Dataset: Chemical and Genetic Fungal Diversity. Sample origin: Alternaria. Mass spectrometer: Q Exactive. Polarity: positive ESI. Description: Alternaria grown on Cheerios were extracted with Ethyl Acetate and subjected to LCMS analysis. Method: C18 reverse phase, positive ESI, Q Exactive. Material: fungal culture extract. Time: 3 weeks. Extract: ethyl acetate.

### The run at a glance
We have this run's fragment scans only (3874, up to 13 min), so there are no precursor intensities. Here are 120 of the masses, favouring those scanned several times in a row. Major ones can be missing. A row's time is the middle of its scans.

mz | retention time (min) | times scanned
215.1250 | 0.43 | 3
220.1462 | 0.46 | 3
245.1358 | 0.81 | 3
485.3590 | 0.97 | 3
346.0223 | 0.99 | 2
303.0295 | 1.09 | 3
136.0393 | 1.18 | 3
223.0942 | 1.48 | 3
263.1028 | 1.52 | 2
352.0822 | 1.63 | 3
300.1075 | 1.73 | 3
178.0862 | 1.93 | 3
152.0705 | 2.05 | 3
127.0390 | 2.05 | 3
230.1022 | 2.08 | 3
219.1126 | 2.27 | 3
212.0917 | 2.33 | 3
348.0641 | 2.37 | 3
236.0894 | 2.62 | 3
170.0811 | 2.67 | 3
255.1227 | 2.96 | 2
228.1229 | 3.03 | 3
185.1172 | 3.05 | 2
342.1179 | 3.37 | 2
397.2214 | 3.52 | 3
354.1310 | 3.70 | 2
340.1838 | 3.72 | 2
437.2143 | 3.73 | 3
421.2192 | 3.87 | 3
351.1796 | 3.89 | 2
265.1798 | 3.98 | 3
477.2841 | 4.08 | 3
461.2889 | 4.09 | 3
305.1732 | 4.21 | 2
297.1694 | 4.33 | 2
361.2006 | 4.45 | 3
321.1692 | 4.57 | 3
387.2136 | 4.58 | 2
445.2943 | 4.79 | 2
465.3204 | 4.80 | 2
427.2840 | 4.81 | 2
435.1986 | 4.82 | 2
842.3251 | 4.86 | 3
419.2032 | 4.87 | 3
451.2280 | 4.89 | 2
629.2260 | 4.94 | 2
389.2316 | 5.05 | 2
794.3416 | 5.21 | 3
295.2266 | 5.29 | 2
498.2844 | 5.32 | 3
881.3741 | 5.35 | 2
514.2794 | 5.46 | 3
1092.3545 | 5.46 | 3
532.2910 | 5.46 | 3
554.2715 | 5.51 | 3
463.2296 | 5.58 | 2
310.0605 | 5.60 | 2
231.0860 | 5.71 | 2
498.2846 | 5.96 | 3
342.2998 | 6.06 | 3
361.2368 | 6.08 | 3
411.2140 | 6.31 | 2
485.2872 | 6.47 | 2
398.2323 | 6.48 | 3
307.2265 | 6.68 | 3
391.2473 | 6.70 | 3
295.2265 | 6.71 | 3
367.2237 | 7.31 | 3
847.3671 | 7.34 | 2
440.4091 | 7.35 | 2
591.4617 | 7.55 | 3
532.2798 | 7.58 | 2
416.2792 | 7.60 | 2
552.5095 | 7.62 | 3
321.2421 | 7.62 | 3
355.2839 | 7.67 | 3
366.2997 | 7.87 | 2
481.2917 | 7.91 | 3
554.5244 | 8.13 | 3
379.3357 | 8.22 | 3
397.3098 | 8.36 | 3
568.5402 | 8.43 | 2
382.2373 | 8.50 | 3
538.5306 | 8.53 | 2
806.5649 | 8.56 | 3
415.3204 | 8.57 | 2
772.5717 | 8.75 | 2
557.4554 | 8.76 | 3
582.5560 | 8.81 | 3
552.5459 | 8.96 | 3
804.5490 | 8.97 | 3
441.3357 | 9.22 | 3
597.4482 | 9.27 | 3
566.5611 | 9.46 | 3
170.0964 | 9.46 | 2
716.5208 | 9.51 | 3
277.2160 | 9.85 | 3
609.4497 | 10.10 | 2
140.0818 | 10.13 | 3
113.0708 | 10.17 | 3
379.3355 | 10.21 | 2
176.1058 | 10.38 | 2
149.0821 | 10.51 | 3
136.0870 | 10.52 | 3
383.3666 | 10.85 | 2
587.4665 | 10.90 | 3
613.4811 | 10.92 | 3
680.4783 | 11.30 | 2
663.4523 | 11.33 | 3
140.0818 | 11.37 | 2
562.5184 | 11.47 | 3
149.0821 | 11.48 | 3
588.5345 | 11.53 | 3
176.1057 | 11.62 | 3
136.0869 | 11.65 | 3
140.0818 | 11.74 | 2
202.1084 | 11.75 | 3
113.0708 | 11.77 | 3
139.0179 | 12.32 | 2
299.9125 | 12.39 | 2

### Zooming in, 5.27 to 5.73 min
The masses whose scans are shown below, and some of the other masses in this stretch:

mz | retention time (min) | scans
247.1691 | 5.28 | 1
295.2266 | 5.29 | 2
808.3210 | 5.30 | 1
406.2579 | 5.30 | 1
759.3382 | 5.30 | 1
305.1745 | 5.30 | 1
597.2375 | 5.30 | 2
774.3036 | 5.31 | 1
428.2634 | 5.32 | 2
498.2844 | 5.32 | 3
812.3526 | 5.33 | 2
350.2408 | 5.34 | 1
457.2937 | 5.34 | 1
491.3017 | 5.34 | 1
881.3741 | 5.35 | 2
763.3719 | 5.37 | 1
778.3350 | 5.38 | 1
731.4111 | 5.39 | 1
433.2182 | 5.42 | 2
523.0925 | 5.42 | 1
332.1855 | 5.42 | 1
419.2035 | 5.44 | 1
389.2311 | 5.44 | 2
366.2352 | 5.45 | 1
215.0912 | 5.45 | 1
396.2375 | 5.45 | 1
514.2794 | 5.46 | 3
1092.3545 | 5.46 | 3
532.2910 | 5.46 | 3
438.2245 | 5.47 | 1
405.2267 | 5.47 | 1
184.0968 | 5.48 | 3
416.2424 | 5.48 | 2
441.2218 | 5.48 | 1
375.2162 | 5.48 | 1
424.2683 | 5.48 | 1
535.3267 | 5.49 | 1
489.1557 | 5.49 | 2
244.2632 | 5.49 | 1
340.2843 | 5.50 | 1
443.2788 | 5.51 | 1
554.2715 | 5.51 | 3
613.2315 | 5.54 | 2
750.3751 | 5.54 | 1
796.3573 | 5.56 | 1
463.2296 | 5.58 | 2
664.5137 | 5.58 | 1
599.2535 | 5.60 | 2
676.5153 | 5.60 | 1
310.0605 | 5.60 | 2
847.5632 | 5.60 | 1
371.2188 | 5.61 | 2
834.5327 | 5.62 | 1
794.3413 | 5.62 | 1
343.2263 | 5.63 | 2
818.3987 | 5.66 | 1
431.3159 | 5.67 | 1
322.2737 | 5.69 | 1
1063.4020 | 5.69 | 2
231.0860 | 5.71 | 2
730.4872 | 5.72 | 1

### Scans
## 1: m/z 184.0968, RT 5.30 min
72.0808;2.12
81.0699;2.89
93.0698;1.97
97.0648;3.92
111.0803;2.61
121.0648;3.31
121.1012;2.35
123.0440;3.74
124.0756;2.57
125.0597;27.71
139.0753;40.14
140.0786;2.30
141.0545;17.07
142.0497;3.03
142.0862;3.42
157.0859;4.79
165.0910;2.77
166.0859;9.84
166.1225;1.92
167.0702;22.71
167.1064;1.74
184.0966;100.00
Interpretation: Ion formula C9H14NO3+; adduct and structure open. (p = 1.00).
Fragment ions:
- 184.0966: C9H14NO3+ precursor
- 167.0702: C9H11O3+ (NH3 lost)
- 166.0859: C9H12NO2+ (H2O lost)
- 157.0859: C8H13O3+ (HCN lost)
- 142.0862: C7H12NO2+ (C2H2O lost)
- 142.0497: C6H8NO3+ (C3H6 lost)
- 141.0545: C7H9O3+ (C2H5N lost)
- 139.0753: C8H11O2+ (CH3NO lost)
- 125.0597: C7H9O2+ (C2H5NO lost)
- 124.0756: C7H10NO+ (C2H4O2 lost)
- 123.0440: C7H7O2+ (C2H7NO lost)
- 121.0648: C8H9O+ (CH5NO2 lost)
- 111.0803: C7H11O+ (C2H3NO2 lost)
- 97.0648: C6H9O+ (C3H5NO2 lost)
- 93.0698: C7H9+ (C2H5NO3 lost)
- 81.0699: C6H9+ (C3H5NO3 lost)
- 72.0808: C4H10N+ (C5H4O3 lost)

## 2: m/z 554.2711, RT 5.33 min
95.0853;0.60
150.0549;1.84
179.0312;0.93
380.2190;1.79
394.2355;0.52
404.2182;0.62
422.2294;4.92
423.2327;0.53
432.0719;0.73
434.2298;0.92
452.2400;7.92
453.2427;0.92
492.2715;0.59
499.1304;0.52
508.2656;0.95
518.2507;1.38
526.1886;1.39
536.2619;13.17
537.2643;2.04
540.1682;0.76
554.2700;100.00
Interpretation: C29H41NNaO8+; most likely C29H41NO8 as [M+Na]+. No structure assigned. (p = 0.85).
Fragment ions:
- 554.2700: C29H41NNaO8+ precursor
- 536.2619: C29H39NNaO7+ (H2O lost)
- 508.2656: C28H39NNaO6+ (CH2O2 lost)
- 492.2715: C28H39NNaO5+ (CH2O3 lost)
- 452.2400: C25H35NNaO5+ (C4H6O3 lost)
- 434.2298: C25H33NNaO4+ (C4H8O4 lost)
- 422.2294: C24H33NNaO4+ (C5H8O4 lost)
- 404.2182: C24H31NNaO3+ (C5H10O5 lost)
- 380.2190: C22H31NNaO3+ (C7H10O5 lost)
- 179.0312: C7H8NaO4+
- 150.0549: C8H8NO2+
- 95.0853: C7H11+

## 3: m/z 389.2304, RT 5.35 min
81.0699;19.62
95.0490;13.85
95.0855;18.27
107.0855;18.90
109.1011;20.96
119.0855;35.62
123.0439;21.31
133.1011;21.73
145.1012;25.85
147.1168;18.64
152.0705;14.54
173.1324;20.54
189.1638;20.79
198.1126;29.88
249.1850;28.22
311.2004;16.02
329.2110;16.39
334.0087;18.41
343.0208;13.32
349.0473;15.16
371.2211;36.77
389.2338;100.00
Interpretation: Ion formula C23H33O5+; adduct and structure open. A better scan would help confirm this. (p = 0.92).
Fragment ions:
- 389.2338: C23H33O5+ precursor
- 371.2211: C23H31O4+ (H2O lost)
- 329.2110: C21H29O3+ (C2H4O2 lost)
- 311.2004: C21H27O2+ (C2H6O3 lost)
- 249.1850: C16H25O2+ (C7H8O3 lost)
- 189.1638: C14H21+
- 173.1324: C13H17+
- 147.1168: C11H15+
- 145.1012: C11H13+
- 123.0439: C7H7O2+
- 119.0855: C9H11+
- 109.1011: C8H13+
- 107.0855: C8H11+
- 95.0855: C7H11+
- 95.0490: C6H7O+
- 81.0699: C6H9+

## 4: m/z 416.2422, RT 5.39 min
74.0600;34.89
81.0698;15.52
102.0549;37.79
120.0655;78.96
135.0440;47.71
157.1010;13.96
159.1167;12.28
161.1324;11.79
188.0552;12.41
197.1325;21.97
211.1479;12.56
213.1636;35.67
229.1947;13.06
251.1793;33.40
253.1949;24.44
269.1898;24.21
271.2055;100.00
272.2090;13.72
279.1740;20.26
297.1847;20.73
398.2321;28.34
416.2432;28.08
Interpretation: Ion formula C24H34NO5+; adduct and structure open. (p = 0.99).
Fragment ions:
- 416.2432: C24H34NO5+ precursor
- 398.2321: C24H32NO4+ (H2O lost)
- 297.1847: C20H25O2+ (C4H9NO3 lost)
- 279.1740: C20H23O+ (C4H11NO4 lost)
- 271.2055: C19H27O+ (C5H7NO4 lost)
- 269.1898: C19H25O+ (C5H9NO4 lost)
- 253.1949: C19H25+ (C5H9NO5 lost)
- 251.1793: C19H23+ (C5H11NO5 lost)
- 229.1947: C17H25+ (C7H9NO5 lost)
- 213.1636: C16H21+
- 211.1479: C16H19+
- 197.1325: C15H17+
- 188.0552: C7H10NO5+
- 161.1324: C12H17+
- 159.1167: C12H15+
- 157.1010: C12H13+
- 135.0440: C8H7O2+
- 120.0655: C4H10NO3+
- 102.0549: C4H8NO2+
- 81.0698: C6H9+
- 74.0600: C3H8NO+

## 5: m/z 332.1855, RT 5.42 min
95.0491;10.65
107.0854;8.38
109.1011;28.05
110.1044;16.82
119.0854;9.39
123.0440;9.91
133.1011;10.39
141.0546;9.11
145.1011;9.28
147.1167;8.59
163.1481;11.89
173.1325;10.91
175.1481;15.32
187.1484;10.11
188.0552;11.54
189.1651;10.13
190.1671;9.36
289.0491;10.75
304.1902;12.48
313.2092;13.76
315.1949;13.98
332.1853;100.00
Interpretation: Ion formula C19H26NO4+; adduct and structure open. A better scan would help confirm this. (p = 0.96).
Fragment ions:
- 332.1853: C19H26NO4+ precursor
- 304.1902: C18H26NO3+ (CO lost)
- 187.1484: C14H19+ (C5H7NO4 lost)
- 175.1481: C13H19+ (C6H7NO4 lost)
- 173.1325: C13H17+ (C6H9NO4 lost)
- 163.1481: C12H19+ (C7H7NO4 lost)
- 147.1167: C11H15+ (C8H11NO4 lost)
- 145.1011: C11H13+ (C8H13NO4 lost)
- 141.0546: C7H9O3+ (C12H17NO lost)
- 123.0440: C7H7O2+
- 119.0854: C9H11+
- 109.1011: C8H13+
- 107.0854: C8H11+
- 95.0491: C6H7O+

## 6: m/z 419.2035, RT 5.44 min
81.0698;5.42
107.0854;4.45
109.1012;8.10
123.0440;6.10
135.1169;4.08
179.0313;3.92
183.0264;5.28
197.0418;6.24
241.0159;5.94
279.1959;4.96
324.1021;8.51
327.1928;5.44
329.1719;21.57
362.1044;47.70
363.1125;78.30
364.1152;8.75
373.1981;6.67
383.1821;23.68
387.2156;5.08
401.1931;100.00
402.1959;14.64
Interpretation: C21H32NaO7+; most likely C21H32O7 as [M+Na]+. No structure assigned. (p = 0.92).
Fragment ions:
- 401.1931: C21H30NaO6+ (H2O lost)
- 373.1981: C20H30NaO5+ (CH2O2 lost)
- 329.1719: C18H26NaO4+ (C3H6O3 lost)
- 327.1928: C19H28NaO3+ (C2H4O4 lost)
- 279.1959: C17H27O3+ (C4H5NaO4 lost)
- 197.0418: C7H10NaO5+
- 183.0264: C6H8NaO5+
- 135.1169: C10H15+
- 123.0440: C7H7O2+
- 109.1012: C8H13+
- 107.0854: C8H11+
- 81.0698: C6H9+

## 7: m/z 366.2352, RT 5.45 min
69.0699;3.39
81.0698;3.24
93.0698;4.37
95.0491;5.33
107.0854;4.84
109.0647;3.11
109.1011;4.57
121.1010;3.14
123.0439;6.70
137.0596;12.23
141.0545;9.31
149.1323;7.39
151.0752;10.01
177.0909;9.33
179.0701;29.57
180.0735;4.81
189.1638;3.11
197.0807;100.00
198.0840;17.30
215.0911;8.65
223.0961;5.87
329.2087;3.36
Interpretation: C21H33O5+; most likely C21H32O5 as [M+H]+. No structure assigned. The selected precursor is its M+1 isotope peak. (p = 0.90)

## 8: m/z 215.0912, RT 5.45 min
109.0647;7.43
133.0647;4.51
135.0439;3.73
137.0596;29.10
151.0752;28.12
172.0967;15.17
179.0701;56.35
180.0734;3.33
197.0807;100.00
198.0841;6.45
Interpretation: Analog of Divaric acid (CCCc1cc(O)cc(O)c1C(=O)O); mass difference +18.0106, +H2O. That gives C10H15O5+. The link is tentative.
Fragment ions:
- 197.0807: C10H13O4+ (H2O lost)
- 179.0701: C10H11O3+ (2 H2O lost)
- 151.0752: C9H11O2+ (CH2O2 + H2O lost)
- 133.0647: C9H9O+
- 109.0647: C7H9O+ (C3H6O4 lost)

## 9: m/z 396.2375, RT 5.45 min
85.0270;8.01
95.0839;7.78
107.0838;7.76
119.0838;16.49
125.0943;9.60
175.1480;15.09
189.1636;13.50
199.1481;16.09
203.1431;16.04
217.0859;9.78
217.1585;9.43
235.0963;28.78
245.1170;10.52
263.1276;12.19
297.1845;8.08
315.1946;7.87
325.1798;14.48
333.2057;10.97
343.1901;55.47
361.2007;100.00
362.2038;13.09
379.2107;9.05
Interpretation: C21H34NO6+; most likely C21H30O6 as [M+NH4]+. No structure assigned. (p = 0.97).
Fragment ions:
- 379.2107: C21H31O6+ (NH3 lost)
- 361.2007: C21H29O5+ (H2O + NH3 lost)
- 343.1901: C21H27O4+ (2 H2O + NH3 lost)
- 333.2057: C20H29O4+ (CH5NO2 lost)
- 325.1798: C21H25O3+
- 315.1946: C20H27O3+
- 297.1845: C20H25O2+
- 263.1276: C15H19O4+ (C6H15NO2 lost)
- 235.0963: C13H15O4+ (C8H19NO2 lost)
- 217.1585: C15H21O+ (C6H13NO5 lost)
- 217.0859: C13H13O3+
- 203.1431: C14H19O+ (C7H15NO5 lost)
- 199.1481: C15H19+ (C6H15NO6 lost)
- 189.1636: C14H21+
- 175.1480: C13H19+

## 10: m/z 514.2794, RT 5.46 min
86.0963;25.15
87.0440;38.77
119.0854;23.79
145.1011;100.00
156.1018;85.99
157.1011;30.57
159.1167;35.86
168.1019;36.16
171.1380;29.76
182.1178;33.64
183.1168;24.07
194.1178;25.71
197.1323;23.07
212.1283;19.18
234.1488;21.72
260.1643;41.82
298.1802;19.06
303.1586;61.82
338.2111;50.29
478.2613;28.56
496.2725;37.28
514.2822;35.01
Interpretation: Ion formula C29H40NO7+; adduct and structure open. (p = 0.98).
Fragment ions:
- 514.2822: C29H40NO7+ precursor
- 338.2111: C22H28NO2+ (C7H12O5 lost)
- 303.1586: C18H23O4+
- 298.1802: C19H24NO2+
- 260.1643: C16H22NO2+
- 234.1488: C14H20NO2+
- 212.1283: C11H18NO3+
- 197.1323: C15H17+
- 194.1178: C11H16NO2+
- 183.1168: C14H15+
- 182.1178: C10H16NO2+
- 171.1380: C10H19O2+
- 168.1019: C9H14NO2+
- 159.1167: C12H15+
- 157.1011: C12H13+
- 156.1018: C8H14NO2+
- 145.1011: C11H13+
- 119.0854: C9H11+
- 87.0440: C4H7O2+
- 86.0963: C5H12N+

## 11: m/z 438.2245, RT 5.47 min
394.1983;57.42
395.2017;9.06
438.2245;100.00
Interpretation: C24H33NNaO5+; most likely C24H33NO5 as [M+Na]+. No structure assigned. (p = 0.93).
Fragment ions:
- 438.2245: C24H33NNaO5+ precursor
- 394.1983: C22H29NNaO4+ (C2H4O lost)

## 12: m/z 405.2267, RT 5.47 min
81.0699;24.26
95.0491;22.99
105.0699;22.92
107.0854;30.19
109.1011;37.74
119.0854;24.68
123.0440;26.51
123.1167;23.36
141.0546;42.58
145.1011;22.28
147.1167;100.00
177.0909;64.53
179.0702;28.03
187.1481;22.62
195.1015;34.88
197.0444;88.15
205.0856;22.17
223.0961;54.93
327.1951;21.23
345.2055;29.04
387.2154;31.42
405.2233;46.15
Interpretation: Ion formula C23H33O6+; adduct and structure open. (p = 1.00).
Fragment ions:
- 405.2233: C23H33O6+ precursor
- 387.2154: C23H31O5+ (H2O lost)
- 345.2055: C21H29O4+ (C2H4O2 lost)
- 327.1951: C21H27O3+ (C2H6O3 lost)
- 223.0961: C12H15O4+ (C11H18O2 lost)
- 205.0856: C12H13O3+
- 197.0444: C9H9O5+
- 195.1015: C11H15O3+
- 187.1481: C14H19+
- 179.0702: C10H11O3+
- 177.0909: C11H13O2+
- 147.1167: C11H15+
- 145.1011: C11H13+
- 141.0546: C7H9O3+
- 123.1167: C9H15+
- 123.0440: C7H7O2+
- 119.0854: C9H11+
- 109.1011: C8H13+
- 107.0854: C8H11+
- 105.0699: C8H9+
- 95.0491: C6H7O+
- 81.0699: C6H9+

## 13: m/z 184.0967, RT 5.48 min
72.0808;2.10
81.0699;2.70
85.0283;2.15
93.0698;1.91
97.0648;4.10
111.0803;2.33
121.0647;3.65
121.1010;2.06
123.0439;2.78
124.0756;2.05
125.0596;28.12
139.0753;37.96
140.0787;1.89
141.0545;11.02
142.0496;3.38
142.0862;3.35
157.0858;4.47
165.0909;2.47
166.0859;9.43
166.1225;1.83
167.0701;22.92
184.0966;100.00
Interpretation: C9H14NO3+; most likely C9H13NO3 as [M+H]+. No structure assigned. (p = 0.91).
Fragment ions:
- 184.0966: C9H14NO3+ precursor
- 167.0701: C9H11O3+ (NH3 lost)
- 166.0859: C9H12NO2+ (H2O lost)
- 157.0858: C8H13O3+ (HCN lost)
- 142.0862: C7H12NO2+ (C2H2O lost)
- 142.0496: C6H8NO3+ (C3H6 lost)
- 141.0545: C7H9O3+ (C2H5N lost)
- 139.0753: C8H11O2+ (CH3NO lost)
- 125.0596: C7H9O2+ (C2H5NO lost)
- 124.0756: C7H10NO+ (C2H4O2 lost)
- 123.0439: C7H7O2+ (C2H7NO lost)
- 121.0647: C8H9O+ (CH5NO2 lost)
- 111.0803: C7H11O+ (C2H3NO2 lost)
- 97.0648: C6H9O+ (C3H5NO2 lost)
- 93.0698: C7H9+ (C2H5NO3 lost)
- 85.0283: C4H5O2+ (C5H9NO lost)
- 81.0699: C6H9+ (C3H5NO3 lost)
- 72.0808: C4H10N+ (C5H4O3 lost)
Possible structures for C9H13NO3 [M+H]+ (probability):
- 3-Aipta, CC(=O)C1=C(O)C(C(C)C)NC1=O (0.15)
- other (0.85)

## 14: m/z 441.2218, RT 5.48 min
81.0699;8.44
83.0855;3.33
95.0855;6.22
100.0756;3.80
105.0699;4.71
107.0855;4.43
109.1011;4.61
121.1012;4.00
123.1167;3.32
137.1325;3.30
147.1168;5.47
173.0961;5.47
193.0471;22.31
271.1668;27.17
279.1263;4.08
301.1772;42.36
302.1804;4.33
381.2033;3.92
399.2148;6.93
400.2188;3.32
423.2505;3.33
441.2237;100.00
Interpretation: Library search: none. No confident formula. By mass alone: 147.1168 C11H15+, 137.1325 C10H17+, 123.1167 C9H15+, 109.1011 C8H13+, 107.0855 C8H11+, 105.0699 C8H9+, 100.0756 C5H10NO+, 95.0855 C7H11+, 83.0855 C6H11+, 81.0699 C6H9+.

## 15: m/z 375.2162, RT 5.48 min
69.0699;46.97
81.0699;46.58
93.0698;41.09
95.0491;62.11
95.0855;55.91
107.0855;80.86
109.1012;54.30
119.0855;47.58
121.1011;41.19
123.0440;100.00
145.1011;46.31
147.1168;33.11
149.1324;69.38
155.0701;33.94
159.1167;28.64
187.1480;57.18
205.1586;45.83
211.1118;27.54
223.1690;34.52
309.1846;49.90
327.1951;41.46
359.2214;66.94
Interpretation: Ion formula C22H31O5+; adduct and structure open. (p = 1.00). Class: Prenol lipids.
Fragment ions:
- 327.1951: C21H27O3+ (CH4O2 lost)
- 309.1846: C21H25O2+
- 223.1690: C14H23O2+ (C8H8O3 lost)
- 211.1118: C15H15O+ (C7H16O4 lost)
- 205.1586: C14H21O+ (C8H10O4 lost)
- 187.1480: C14H19+ (C8H12O5 lost)
- 159.1167: C12H15+
- 155.0701: C8H11O3+
- 149.1324: C11H17+
- 147.1168: C11H15+
- 145.1011: C11H13+
- 123.0440: C7H7O2+
- 119.0855: C9H11+
- 109.1012: C8H13+
- 107.0855: C8H11+
- 95.0855: C7H11+
- 95.0491: C6H7O+
- 93.0698: C7H9+
- 81.0699: C6H9+
- 69.0699: C5H9+

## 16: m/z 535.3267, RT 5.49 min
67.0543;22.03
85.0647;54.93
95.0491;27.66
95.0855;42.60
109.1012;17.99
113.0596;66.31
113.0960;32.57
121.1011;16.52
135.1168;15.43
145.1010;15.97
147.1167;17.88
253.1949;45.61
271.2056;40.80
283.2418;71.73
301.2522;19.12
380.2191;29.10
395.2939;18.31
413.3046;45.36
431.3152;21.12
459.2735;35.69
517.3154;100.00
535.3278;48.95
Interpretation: Ion formula C30H47O8+; adduct and structure open. (p = 0.99). Class: Steroids and steroid derivatives.
Fragment ions:
- 535.3278: C30H47O8+ precursor
- 517.3154: C30H45O7+ (H2O lost)
- 459.2735: C27H39O6+ (C3H8O2 lost)
- 431.3152: C27H43O4+ (C3H4O4 lost)
- 413.3046: C27H41O3+ (C3H6O5 lost)
- 395.2939: C27H39O2+ (C3H8O6 lost)
- 380.2191: C21H32O6+•
- 301.2522: C21H33O+
- 283.2418: C21H31+
- 271.2056: C19H27O+
- 253.1949: C19H25+
- 147.1167: C11H15+
- 145.1010: C11H13+
- 135.1168: C10H15+
- 113.0960: C7H13O+
- 113.0596: C6H9O2+
- 109.1012: C8H13+
- 95.0855: C7H11+
- 95.0491: C6H7O+
- 85.0647: C5H9O+
- 67.0543: C5H7+

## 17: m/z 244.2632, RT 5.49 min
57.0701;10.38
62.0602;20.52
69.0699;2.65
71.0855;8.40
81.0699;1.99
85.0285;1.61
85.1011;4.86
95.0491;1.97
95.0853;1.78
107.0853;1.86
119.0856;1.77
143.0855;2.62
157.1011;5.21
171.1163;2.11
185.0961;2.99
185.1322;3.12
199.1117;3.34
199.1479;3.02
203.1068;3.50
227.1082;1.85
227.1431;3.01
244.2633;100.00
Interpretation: C15H34NO+; most likely C15H33NO as [M+H]+. No structure assigned. (p = 0.93).
Fragment ions:
- 244.2633: C15H34NO+ precursor
- 95.0853: C7H11+
- 85.1011: C6H13+ (C9H21NO lost)
- 81.0699: C6H9+
- 71.0855: C5H11+ (C10H23NO lost)
- 69.0699: C5H9+
- 62.0602: C2H8NO+ (C13H26 lost)
- 57.0701: C4H9+ (C11H25NO lost)

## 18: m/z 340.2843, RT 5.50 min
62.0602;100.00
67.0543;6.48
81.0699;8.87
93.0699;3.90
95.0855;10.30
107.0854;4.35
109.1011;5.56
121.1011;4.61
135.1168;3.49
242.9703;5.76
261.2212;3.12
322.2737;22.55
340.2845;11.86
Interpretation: C20H38NO3+; most likely C20H37NO3 as [M+H]+. No structure assigned. (p = 0.90).
Fragment ions:
- 340.2845: C20H38NO3+ precursor
- 322.2737: C20H36NO2+ (H2O lost)
- 109.1011: C8H13+
- 107.0854: C8H11+
- 95.0855: C7H11+
- 81.0699: C6H9+
- 67.0543: C5H7+
- 62.0602: C2H8NO+

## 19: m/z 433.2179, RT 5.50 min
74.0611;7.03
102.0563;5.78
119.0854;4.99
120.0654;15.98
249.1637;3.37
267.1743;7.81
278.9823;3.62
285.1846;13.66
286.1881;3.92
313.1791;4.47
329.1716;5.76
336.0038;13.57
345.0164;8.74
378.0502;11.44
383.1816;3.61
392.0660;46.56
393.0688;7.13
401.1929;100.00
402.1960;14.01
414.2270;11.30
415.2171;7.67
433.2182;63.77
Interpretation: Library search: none. No confident formula. Neutral losses: CH4O to 401.1929. By mass alone: 120.0654 C4H10NO3+.

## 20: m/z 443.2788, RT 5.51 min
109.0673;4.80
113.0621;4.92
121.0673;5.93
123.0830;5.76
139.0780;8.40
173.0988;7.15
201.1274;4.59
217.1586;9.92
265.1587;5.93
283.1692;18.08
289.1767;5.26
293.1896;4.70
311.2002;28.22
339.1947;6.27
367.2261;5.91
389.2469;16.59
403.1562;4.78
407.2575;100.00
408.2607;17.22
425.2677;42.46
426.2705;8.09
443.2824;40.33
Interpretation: Ion formula C27H39O5+; adduct and structure open. (p = 1.00).
Fragment ions:
- 443.2824: C27H39O5+ precursor
- 425.2677: C27H37O4+ (H2O lost)
- 407.2575: C27H35O3+ (2 H2O lost)
- 389.2469: C27H33O2+ (3 H2O lost)
- 367.2261: C24H31O3+ (C3H8O2 lost)
- 339.1947: C22H27O3+ (C5H12O2 lost)
- 311.2002: C21H27O2+ (C6H12O3 lost)
- 293.1896: C21H25O+ (C6H14O4 lost)
- 283.1692: C19H23O2+ (C8H16O3 lost)
- 265.1587: C19H21O+ (C8H18O4 lost)
- 217.1586: C15H21O+
- 201.1274: C14H17O+

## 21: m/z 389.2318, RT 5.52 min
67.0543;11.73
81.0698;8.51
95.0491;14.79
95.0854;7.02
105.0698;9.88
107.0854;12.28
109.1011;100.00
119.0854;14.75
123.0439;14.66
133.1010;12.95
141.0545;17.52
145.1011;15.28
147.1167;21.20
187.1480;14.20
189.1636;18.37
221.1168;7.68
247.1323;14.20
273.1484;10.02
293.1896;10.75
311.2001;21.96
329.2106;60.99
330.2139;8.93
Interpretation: Ion formula C23H33O5+; adduct and structure open. (p = 1.00). Class: Prenol lipids.
Fragment ions:
- 329.2106: C21H29O3+ (C2H4O2 lost)
- 311.2001: C21H27O2+ (C2H6O3 lost)
- 293.1896: C21H25O+
- 273.1484: C17H21O3+ (C6H12O2 lost)
- 247.1323: C15H19O3+ (C8H14O2 lost)
- 221.1168: C13H17O3+ (C10H16O2 lost)
- 189.1636: C14H21+
- 187.1480: C14H19+
- 147.1167: C11H15+
- 145.1011: C11H13+
- 141.0545: C7H9O3+
- 123.0439: C7H7O2+
- 119.0854: C9H11+
- 109.1011: C8H13+
- 107.0854: C8H11+
- 105.0698: C8H9+
- 95.0854: C7H11+
- 95.0491: C6H7O+
- 81.0698: C6H9+
- 67.0543: C5H7+

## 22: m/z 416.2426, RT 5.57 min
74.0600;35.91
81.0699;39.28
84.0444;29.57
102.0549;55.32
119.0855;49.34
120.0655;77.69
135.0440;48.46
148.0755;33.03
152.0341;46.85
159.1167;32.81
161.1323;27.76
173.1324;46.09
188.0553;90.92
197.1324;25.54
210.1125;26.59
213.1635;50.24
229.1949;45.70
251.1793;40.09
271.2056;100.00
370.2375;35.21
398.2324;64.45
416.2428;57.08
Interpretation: Ion formula C24H34NO5+; adduct and structure open. (p = 0.99).
Fragment ions:
- 416.2428: C24H34NO5+ precursor
- 398.2324: C24H32NO4+ (H2O lost)
- 370.2375: C23H32NO3+ (CH2O2 lost)
- 271.2056: C19H27O+ (C5H7NO4 lost)
- 251.1793: C19H23+ (C5H11NO5 lost)
- 229.1949: C17H25+ (C7H9NO5 lost)
- 213.1635: C16H21+
- 210.1125: C11H16NO3+
- 197.1324: C15H17+
- 188.0553: C7H10NO5+
- 173.1324: C13H17+
- 161.1323: C12H17+
- 159.1167: C12H15+
- 152.0341: C7H6NO3+
- 148.0755: C9H10NO+
- 135.0440: C8H7O2+
- 120.0655: C4H10NO3+
- 119.0855: C9H11+
- 102.0549: C4H8NO2+
- 84.0444: C4H6NO+
- 81.0699: C6H9+
- 74.0600: C3H8NO+

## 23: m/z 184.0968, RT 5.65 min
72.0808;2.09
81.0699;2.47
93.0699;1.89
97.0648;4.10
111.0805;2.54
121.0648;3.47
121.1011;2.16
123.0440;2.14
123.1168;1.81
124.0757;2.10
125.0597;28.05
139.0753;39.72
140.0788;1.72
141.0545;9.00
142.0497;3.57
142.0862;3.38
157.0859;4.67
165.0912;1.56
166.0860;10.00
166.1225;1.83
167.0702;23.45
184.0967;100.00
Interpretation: C9H14NO3+; most likely C9H13NO3 as [M+H]+. No structure assigned. (p = 0.91).
Fragment ions:
- 184.0967: C9H14NO3+ precursor
- 167.0702: C9H11O3+ (NH3 lost)
- 166.0860: C9H12NO2+ (H2O lost)
- 157.0859: C8H13O3+ (HCN lost)
- 142.0862: C7H12NO2+ (C2H2O lost)
- 142.0497: C6H8NO3+ (C3H6 lost)
- 141.0545: C7H9O3+ (C2H5N lost)
- 139.0753: C8H11O2+ (CH3NO lost)
- 125.0597: C7H9O2+ (C2H5NO lost)
- 124.0757: C7H10NO+ (C2H4O2 lost)
- 123.0440: C7H7O2+ (C2H7NO lost)
- 121.0648: C8H9O+ (CH5NO2 lost)
- 111.0805: C7H11O+ (C2H3NO2 lost)
- 97.0648: C6H9O+ (C3H5NO2 lost)
- 93.0699: C7H9+ (C2H5NO3 lost)
- 81.0699: C6H9+ (C3H5NO3 lost)
- 72.0808: C4H10N+ (C5H4O3 lost)
Possible structures for C9H13NO3 [M+H]+ (probability):
- 3-Aipta, CC(=O)C1=C(O)C(C(C)C)NC1=O (0.15)
- other (0.85)

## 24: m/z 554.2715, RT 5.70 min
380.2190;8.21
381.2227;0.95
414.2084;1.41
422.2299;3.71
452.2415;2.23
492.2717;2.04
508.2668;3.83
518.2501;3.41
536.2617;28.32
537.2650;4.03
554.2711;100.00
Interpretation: C29H41NNaO8+; most likely C29H41NO8 as [M+Na]+. No structure assigned. (p = 0.84).
Fragment ions:
- 554.2711: C29H41NNaO8+ precursor
- 536.2617: C29H39NNaO7+ (H2O lost)
- 508.2668: C28H39NNaO6+ (CH2O2 lost)
- 492.2717: C28H39NNaO5+ (CH2O3 lost)
- 422.2299: C24H33NNaO4+ (C5H8O4 lost)
- 414.2084: C18H33NNaO8+ (C11H8 lost)
- 380.2190: C22H31NNaO3+ (C7H10O5 lost)

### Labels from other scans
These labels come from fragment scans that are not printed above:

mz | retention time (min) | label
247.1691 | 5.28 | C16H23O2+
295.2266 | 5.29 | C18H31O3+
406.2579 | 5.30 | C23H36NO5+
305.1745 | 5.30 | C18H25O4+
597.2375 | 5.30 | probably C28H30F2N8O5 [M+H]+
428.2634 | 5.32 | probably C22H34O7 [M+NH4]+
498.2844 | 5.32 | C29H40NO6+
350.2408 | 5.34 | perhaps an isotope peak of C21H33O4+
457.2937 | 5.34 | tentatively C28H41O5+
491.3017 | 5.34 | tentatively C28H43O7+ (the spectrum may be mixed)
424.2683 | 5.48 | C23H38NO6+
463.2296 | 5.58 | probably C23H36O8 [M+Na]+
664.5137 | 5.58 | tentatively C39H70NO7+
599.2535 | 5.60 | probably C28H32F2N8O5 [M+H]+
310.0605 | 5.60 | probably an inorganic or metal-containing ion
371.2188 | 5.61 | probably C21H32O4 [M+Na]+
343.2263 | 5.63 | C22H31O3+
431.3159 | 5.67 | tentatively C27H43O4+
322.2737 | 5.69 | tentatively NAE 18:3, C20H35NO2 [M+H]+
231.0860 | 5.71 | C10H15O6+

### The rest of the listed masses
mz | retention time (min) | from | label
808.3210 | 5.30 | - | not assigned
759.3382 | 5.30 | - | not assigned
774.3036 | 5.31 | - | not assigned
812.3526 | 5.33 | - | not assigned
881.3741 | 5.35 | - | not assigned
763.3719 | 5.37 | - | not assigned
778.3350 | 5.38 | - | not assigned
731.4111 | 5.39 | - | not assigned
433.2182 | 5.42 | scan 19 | not assigned
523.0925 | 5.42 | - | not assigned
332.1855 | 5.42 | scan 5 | probably C19H26NO4+
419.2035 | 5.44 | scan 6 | probably C21H32O7 [M+Na]+
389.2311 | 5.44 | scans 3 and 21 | probably C23H33O5+
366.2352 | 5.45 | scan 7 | perhaps an isotope peak of C21H33O5+
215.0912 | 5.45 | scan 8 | C10H15O5+
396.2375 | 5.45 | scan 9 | probably C21H30O6 [M+NH4]+
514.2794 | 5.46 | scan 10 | C29H40NO7+
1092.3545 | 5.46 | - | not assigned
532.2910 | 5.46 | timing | probably [M+H]+ of the molecule that gives 554.2715 (C29H41NO8)
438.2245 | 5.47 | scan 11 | probably C24H33NO5 [M+Na]+
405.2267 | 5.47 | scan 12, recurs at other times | C23H33O6+ (perhaps background, or a peak's tail)
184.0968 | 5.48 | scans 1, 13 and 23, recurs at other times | probably C9H13NO3 [M+H]+ (perhaps background, or a peak's tail)
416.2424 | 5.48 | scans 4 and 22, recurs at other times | C24H34NO5+ (perhaps background, or a peak's tail)
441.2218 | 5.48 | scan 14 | not assigned
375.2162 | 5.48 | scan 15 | C22H31O5+
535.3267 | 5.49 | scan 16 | C30H47O8+
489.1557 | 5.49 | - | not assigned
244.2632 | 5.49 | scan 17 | probably C15H33NO [M+H]+
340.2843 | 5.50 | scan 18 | probably C20H37NO3 [M+H]+
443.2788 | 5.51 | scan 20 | C27H39O5+
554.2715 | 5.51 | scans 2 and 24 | probably C29H41NO8 [M+Na]+
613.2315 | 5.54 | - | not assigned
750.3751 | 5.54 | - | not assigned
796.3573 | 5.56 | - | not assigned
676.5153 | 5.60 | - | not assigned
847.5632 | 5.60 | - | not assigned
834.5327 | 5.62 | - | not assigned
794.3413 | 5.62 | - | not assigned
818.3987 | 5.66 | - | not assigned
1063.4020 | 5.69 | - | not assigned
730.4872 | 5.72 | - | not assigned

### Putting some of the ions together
- At 5.51 min, 2 masses probably come from one molecule, C29H41NO8: 554.2715 [M+Na]+ and 532.2910 [M+H]+.